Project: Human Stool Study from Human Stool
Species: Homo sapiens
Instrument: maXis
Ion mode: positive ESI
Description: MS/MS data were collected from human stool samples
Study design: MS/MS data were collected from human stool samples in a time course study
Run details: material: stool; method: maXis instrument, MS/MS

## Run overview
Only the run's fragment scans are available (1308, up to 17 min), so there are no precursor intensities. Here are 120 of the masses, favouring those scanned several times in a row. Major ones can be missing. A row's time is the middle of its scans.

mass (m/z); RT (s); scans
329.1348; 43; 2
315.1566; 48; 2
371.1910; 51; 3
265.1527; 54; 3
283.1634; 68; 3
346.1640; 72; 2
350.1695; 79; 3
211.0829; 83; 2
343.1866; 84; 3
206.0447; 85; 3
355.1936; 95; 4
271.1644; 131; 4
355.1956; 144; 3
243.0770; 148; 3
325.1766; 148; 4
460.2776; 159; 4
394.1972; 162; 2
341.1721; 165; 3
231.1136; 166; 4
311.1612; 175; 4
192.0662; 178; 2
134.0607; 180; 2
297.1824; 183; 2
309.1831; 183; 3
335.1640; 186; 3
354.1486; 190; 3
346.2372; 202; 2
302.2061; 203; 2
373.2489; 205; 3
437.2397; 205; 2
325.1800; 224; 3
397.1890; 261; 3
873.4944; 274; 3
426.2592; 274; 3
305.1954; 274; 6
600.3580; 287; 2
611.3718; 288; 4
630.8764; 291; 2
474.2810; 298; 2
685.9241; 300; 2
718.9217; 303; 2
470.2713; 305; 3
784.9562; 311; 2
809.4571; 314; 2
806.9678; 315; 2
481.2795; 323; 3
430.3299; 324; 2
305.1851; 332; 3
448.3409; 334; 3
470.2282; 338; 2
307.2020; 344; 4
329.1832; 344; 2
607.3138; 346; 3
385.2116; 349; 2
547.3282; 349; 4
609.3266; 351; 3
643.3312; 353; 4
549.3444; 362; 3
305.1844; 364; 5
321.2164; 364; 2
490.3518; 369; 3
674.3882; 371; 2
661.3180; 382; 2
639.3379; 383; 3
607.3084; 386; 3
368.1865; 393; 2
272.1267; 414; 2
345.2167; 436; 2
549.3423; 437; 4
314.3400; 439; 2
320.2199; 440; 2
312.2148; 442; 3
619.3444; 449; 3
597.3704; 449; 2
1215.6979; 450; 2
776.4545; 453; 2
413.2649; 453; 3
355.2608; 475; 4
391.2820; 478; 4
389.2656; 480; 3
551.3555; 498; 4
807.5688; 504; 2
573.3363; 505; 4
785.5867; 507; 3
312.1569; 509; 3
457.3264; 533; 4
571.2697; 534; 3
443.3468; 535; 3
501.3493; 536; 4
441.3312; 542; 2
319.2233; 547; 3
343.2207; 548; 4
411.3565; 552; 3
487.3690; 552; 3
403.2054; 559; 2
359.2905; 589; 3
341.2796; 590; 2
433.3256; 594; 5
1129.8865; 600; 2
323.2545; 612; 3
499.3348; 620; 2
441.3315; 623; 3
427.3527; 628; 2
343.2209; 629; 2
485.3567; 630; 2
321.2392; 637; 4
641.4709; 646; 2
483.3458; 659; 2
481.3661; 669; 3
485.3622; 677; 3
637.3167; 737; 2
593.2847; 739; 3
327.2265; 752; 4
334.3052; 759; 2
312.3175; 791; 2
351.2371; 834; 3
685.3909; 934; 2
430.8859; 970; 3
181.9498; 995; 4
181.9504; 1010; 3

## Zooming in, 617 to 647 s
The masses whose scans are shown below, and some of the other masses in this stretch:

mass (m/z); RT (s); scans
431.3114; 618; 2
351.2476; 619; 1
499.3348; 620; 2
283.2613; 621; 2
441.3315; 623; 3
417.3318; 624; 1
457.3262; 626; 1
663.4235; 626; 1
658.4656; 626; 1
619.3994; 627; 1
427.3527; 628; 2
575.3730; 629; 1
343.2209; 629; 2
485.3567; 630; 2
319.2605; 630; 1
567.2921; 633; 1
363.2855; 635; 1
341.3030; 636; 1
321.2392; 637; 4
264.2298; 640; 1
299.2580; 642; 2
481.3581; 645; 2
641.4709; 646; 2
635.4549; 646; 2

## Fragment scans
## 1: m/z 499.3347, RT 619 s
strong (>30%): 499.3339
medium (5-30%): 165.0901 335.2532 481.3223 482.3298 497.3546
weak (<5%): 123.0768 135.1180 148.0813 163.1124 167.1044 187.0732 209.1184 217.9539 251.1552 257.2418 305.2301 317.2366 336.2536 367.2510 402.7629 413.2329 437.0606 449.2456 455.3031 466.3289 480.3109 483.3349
C29H48NaO5+; most likely C29H48O5 as [M+Na]+. No structure assigned. Likely class: Prenol lipids.
Assigned peaks: 123.0768 C6H12NaO+ | 165.0901 C10H13O2+ | 167.1044 C10H15O2+ | 187.0732 C12H11O2+ | 305.2301 C16H33O5+ (C13H15Na lost) | 335.2532 C19H36NaO3+ (C10H12O2 lost) | 481.3223 C29H46NaO4+ (H2O lost) | 482.3298 C29H47NaO4+• | 499.3339 C29H48NaO5+ precursor
Possible structures for C29H48O5 [M+Na]+ (probability): 0.20 CC1=C(C)C(=O)C(CCC(C)(O)CCCC(C)CCCC(C)CCCC(C)C(=O)O)=C(C)C1=O | 0.14 Cc1c(C)c2c(c(C)c1O)CCC(C)(CCCC(C)CCCC(C)(O)CCCC(C)C(=O)O)O2 (in silico) | 0.66 other

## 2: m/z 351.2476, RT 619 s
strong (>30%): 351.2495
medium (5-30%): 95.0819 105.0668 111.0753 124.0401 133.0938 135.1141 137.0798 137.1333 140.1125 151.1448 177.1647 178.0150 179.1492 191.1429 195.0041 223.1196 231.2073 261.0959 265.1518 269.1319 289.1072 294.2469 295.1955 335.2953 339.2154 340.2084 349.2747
Best ion formula, uncertain: C19H36NaO4+. Another ion of the same compound would help confirm this. Much of the strong signal is not assigned to this ion.

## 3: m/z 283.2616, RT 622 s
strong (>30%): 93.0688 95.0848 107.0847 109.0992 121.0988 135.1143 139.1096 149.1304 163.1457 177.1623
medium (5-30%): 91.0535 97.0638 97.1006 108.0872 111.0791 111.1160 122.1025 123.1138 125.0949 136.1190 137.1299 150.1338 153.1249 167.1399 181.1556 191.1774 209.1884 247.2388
Composition C18H35O2+; not identified further. Another ion of the same compound would help confirm this. Much of the strong signal is not assigned to this ion.

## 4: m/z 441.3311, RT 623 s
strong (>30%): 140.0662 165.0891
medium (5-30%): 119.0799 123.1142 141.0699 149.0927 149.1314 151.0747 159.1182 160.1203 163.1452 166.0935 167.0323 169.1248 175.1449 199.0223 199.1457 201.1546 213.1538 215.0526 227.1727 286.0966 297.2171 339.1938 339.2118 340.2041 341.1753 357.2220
Composition C29H45O3+; not identified further. A better scan would help confirm this. Much of the strong signal is not assigned to this ion.

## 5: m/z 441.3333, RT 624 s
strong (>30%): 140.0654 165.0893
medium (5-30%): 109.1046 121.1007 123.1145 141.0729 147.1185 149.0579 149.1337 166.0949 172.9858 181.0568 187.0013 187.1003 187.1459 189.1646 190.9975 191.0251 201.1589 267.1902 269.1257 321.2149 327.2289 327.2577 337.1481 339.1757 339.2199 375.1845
C29H45O3+; most likely C29H44O3 as [M+H]+. No structure assigned. Much of the strong signal is not assigned to this ion.

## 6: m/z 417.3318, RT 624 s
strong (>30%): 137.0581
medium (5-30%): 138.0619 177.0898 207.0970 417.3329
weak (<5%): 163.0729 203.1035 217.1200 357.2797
Composition C27H45O3+; not identified further.
Assigned peaks: 137.0581 C8H9O2+ | 177.0898 C11H13O2+ | 217.1200 C14H17O2+ | 417.3329 C27H45O3+ precursor

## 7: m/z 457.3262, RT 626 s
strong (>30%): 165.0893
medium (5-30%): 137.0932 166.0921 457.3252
Best ion formula, uncertain: C29H45O4+. A better scan would help confirm this.
Assigned peaks: 165.0893 C10H13O2+ | 457.3252 C29H45O4+ precursor

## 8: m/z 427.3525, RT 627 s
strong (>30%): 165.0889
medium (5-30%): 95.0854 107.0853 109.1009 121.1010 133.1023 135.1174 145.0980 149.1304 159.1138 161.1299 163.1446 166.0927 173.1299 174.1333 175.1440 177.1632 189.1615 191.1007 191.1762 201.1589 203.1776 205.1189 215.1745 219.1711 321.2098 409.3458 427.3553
Best ion formula, uncertain: C29H47O2+. Likely class: Prenol lipids.
Assigned peaks: 95.0854 C7H11+ | 107.0853 C8H11+ | 109.1009 C8H13+ | 121.1010 C9H13+ | 149.1304 C11H17+ | 165.0889 C10H13O2+ | 177.1632 C13H21+ | 189.1615 C14H21+ | 203.1776 C15H23+ | 409.3458 C29H45O+ (H2O lost) | 427.3553 C29H47O2+ precursor
Possible structures for C29H46O2 [M+H]+ (probability): 0.45 CC(C)=CCCC(C)=CCCC(C)CCCC1(C)CCc2c(C)c(O)c(C)c(C)c2O1 | 0.04 CC(C)=CCCC(C)=CCCC(C)=CCCC(C)CCc1c(C)c(O)c(C)c(C)c1O | 0.51 other

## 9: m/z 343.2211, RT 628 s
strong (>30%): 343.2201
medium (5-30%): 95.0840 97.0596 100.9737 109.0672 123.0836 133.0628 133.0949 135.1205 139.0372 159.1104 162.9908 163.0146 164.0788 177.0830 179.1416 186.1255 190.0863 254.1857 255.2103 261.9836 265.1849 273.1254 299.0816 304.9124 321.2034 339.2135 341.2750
Best ion formula, uncertain: C20H32NaO3+. Another ion of the same compound would help confirm this.

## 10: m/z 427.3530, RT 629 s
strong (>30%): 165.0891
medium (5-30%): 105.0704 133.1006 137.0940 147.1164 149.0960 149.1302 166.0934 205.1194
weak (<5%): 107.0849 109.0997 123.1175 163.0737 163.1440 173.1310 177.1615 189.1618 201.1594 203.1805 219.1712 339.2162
Best ion formula, uncertain: C29H47O2+.
Assigned peaks: 107.0849 C8H11+ | 109.0997 C8H13+ | 133.1006 C10H13+ | 137.0940 C9H13O+ | 147.1164 C11H15+ | 149.0960 C10H13O+ | 163.0737 C10H11O2+ | 165.0891 C10H13O2+ | 173.1310 C13H17+ | 177.1615 C13H21+ | 189.1618 C14H21+ | 205.1194 C13H17O2+ | 219.1712 C15H23O+
Possible structures for C29H46O2 [M+H]+ (probability): 0.45 CC(C)=CCCC(C)=CCCC(C)CCCC1(C)CCc2c(C)c(O)c(C)c(C)c2O1 | 0.04 CC(C)=CCCC(C)=CCCC(C)=CCCC(C)CCc1c(C)c(O)c(C)c(C)c1O | 0.51 other

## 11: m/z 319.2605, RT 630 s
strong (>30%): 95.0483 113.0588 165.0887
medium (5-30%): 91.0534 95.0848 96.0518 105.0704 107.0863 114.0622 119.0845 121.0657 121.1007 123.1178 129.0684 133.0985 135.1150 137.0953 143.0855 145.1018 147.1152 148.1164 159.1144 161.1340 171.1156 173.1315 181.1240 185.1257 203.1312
Composition C21H35O2+; not identified further.
Assigned peaks: 91.0534 C7H7+ | 95.0483 C6H7O+ | 95.0848 C7H11+ | 113.0588 C6H9O2+ | 119.0845 C9H11+ | 121.1007 C9H13+ (C12H22O2 lost) | 129.0684 C10H9+ | 135.1150 C10H15+ (C11H20O2 lost) | 137.0953 C9H13O+ (C12H22O lost) | 143.0855 C11H11+ | 147.1152 C11H15+ (C10H20O2 lost) | 165.0887 C10H13O2+ (C11H22 lost) | 171.1156 C13H15+ | 173.1315 C13H17+ (C8H18O2 lost)

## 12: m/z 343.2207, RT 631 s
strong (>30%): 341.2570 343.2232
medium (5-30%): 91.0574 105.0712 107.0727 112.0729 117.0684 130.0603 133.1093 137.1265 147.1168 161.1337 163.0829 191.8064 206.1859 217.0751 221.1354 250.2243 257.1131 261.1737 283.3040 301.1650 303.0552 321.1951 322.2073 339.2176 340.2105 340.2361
Best ion formula, uncertain: C20H32NaO3+. Another ion of the same compound would help confirm this. Much of the strong signal is not assigned to this ion.

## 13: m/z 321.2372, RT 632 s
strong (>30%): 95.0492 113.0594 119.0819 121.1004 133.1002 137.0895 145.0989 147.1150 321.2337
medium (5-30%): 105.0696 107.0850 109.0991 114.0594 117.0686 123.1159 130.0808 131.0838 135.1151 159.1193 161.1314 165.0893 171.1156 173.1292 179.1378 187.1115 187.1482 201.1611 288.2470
C18H34NaO3+; most likely C18H34O3 as [M+Na]+. No structure assigned. Another ion of the same compound would help confirm this.
Assigned peaks: 95.0492 C6H7O+ | 105.0696 C8H9+ | 107.0850 C8H11+ | 113.0594 C6H9O2+ | 117.0686 C9H9+ | 121.1004 C9H13+ | 123.1159 C9H15+ (C9H19NaO3 lost) | 131.0838 C10H11+ | 133.1002 C10H13+ | 135.1151 C10H15+ | 147.1150 C11H15+ | 161.1314 C12H17+

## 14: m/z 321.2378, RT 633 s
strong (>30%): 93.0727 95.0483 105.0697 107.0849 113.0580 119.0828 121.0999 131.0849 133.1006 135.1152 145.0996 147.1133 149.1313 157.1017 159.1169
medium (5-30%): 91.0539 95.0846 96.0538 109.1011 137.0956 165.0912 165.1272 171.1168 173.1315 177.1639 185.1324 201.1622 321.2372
Best ion formula, uncertain: C20H33O3+. A better scan would help confirm this.
Assigned peaks: 91.0539 C7H7+ | 95.0483 C6H7O+ | 95.0846 C7H11+ | 105.0697 C8H9+ | 107.0849 C8H11+ | 109.1011 C8H13+ | 113.0580 C6H9O2+ | 121.0999 C9H13+ | 131.0849 C10H11+ (C10H22O3 lost) | 133.1006 C10H13+ (C10H20O3 lost) | 135.1152 C10H15+ (C10H18O3 lost) | 137.0956 C9H13O+ (C11H20O2 lost) | 145.0996 C11H13+ (C9H20O3 lost) | 149.1313 C11H17+ (C9H16O3 lost) | 165.1272 C11H17O+ (C9H16O2 lost) | 171.1168 C13H15+ | 173.1315 C13H17+ (C7H16O3 lost) | 201.1622 C15H21+ (C5H12O3 lost) | 321.2372 C20H33O3+ precursor

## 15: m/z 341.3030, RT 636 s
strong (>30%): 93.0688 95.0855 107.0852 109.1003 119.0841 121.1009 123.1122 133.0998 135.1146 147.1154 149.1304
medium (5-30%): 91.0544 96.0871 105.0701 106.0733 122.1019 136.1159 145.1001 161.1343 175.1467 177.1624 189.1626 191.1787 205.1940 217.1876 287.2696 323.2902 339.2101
Best ion formula, uncertain: C21H41O3+.
Assigned peaks: 91.0544 C7H7+ | 93.0688 C7H9+ | 95.0855 C7H11+ | 105.0701 C8H9+ | 107.0852 C8H11+ | 109.1003 C8H13+ | 119.0841 C9H11+ | 121.1009 C9H13+ | 133.0998 C10H13+ | 145.1001 C11H13+ | 147.1154 C11H15+ | 149.1304 C11H17+ | 175.1467 C13H19+ | 177.1624 C13H21+ | 287.2696 C21H35+ (3 H2O lost) | 323.2902 C21H39O2+ (H2O lost)

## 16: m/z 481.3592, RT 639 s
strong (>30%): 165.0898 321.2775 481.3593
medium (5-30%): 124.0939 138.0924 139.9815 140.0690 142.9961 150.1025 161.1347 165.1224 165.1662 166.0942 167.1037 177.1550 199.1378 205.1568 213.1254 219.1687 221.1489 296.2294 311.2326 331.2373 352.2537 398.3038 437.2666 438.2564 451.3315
Ranked ion formulas (unconfirmed): C27H49N2O5+, score 0.21. Fragments with one fitting formula: 142.9961 C5H3O5+.

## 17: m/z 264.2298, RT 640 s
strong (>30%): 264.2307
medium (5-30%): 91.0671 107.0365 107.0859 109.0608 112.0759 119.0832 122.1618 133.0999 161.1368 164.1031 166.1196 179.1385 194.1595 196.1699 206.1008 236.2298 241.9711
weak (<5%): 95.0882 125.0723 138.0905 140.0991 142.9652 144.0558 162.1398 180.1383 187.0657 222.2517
Best ion formula, uncertain: C17H30NO+.

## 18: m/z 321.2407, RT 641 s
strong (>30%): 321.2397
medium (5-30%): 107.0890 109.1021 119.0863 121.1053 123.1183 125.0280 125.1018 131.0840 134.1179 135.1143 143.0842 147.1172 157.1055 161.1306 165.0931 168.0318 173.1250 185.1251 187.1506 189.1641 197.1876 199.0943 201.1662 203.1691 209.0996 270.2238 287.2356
Composition C20H33O3+; not identified further. A better scan would help confirm this.

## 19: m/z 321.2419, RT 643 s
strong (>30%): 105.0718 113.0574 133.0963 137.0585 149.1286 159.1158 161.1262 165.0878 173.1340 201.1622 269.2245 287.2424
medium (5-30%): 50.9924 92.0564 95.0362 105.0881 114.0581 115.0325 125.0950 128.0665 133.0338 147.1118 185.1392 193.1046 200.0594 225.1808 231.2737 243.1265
Fragments with one fitting formula: 159.1158 C12H15+.

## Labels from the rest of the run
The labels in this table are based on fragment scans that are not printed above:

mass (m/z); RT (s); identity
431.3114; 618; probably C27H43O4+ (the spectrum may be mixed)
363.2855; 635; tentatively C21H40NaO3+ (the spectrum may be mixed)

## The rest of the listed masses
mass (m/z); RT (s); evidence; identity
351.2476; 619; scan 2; tentatively C19H36NaO4+ (the spectrum may be mixed)
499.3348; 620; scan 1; probably C29H48O5 [M+Na]+
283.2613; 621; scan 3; probably C18H35O2+ (the spectrum may be mixed)
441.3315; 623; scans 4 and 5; probably C29H44O3 [M+H]+ (the spectrum may be mixed)
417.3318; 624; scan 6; C27H45O3+
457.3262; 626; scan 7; tentatively C29H45O4+
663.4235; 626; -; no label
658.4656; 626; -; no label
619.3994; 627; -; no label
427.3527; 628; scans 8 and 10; tentatively C29H47O2+
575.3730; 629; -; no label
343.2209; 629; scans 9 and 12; tentatively C20H32NaO3+
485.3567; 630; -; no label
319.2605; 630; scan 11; C21H35O2+
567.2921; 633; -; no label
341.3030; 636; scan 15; tentatively C21H41O3+
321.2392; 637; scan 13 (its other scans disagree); probably C18H34O3 [M+Na]+
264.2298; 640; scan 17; tentatively C17H30NO+
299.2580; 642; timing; probably [M+H]+ of the molecule that gives 321.2392 (C18H34O3)
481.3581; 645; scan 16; no label
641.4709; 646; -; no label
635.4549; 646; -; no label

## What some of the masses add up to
- At 637 s, 2 masses probably come from one molecule, C18H34O3: 321.2392 [M+Na]+ and 299.2580 [M+H]+.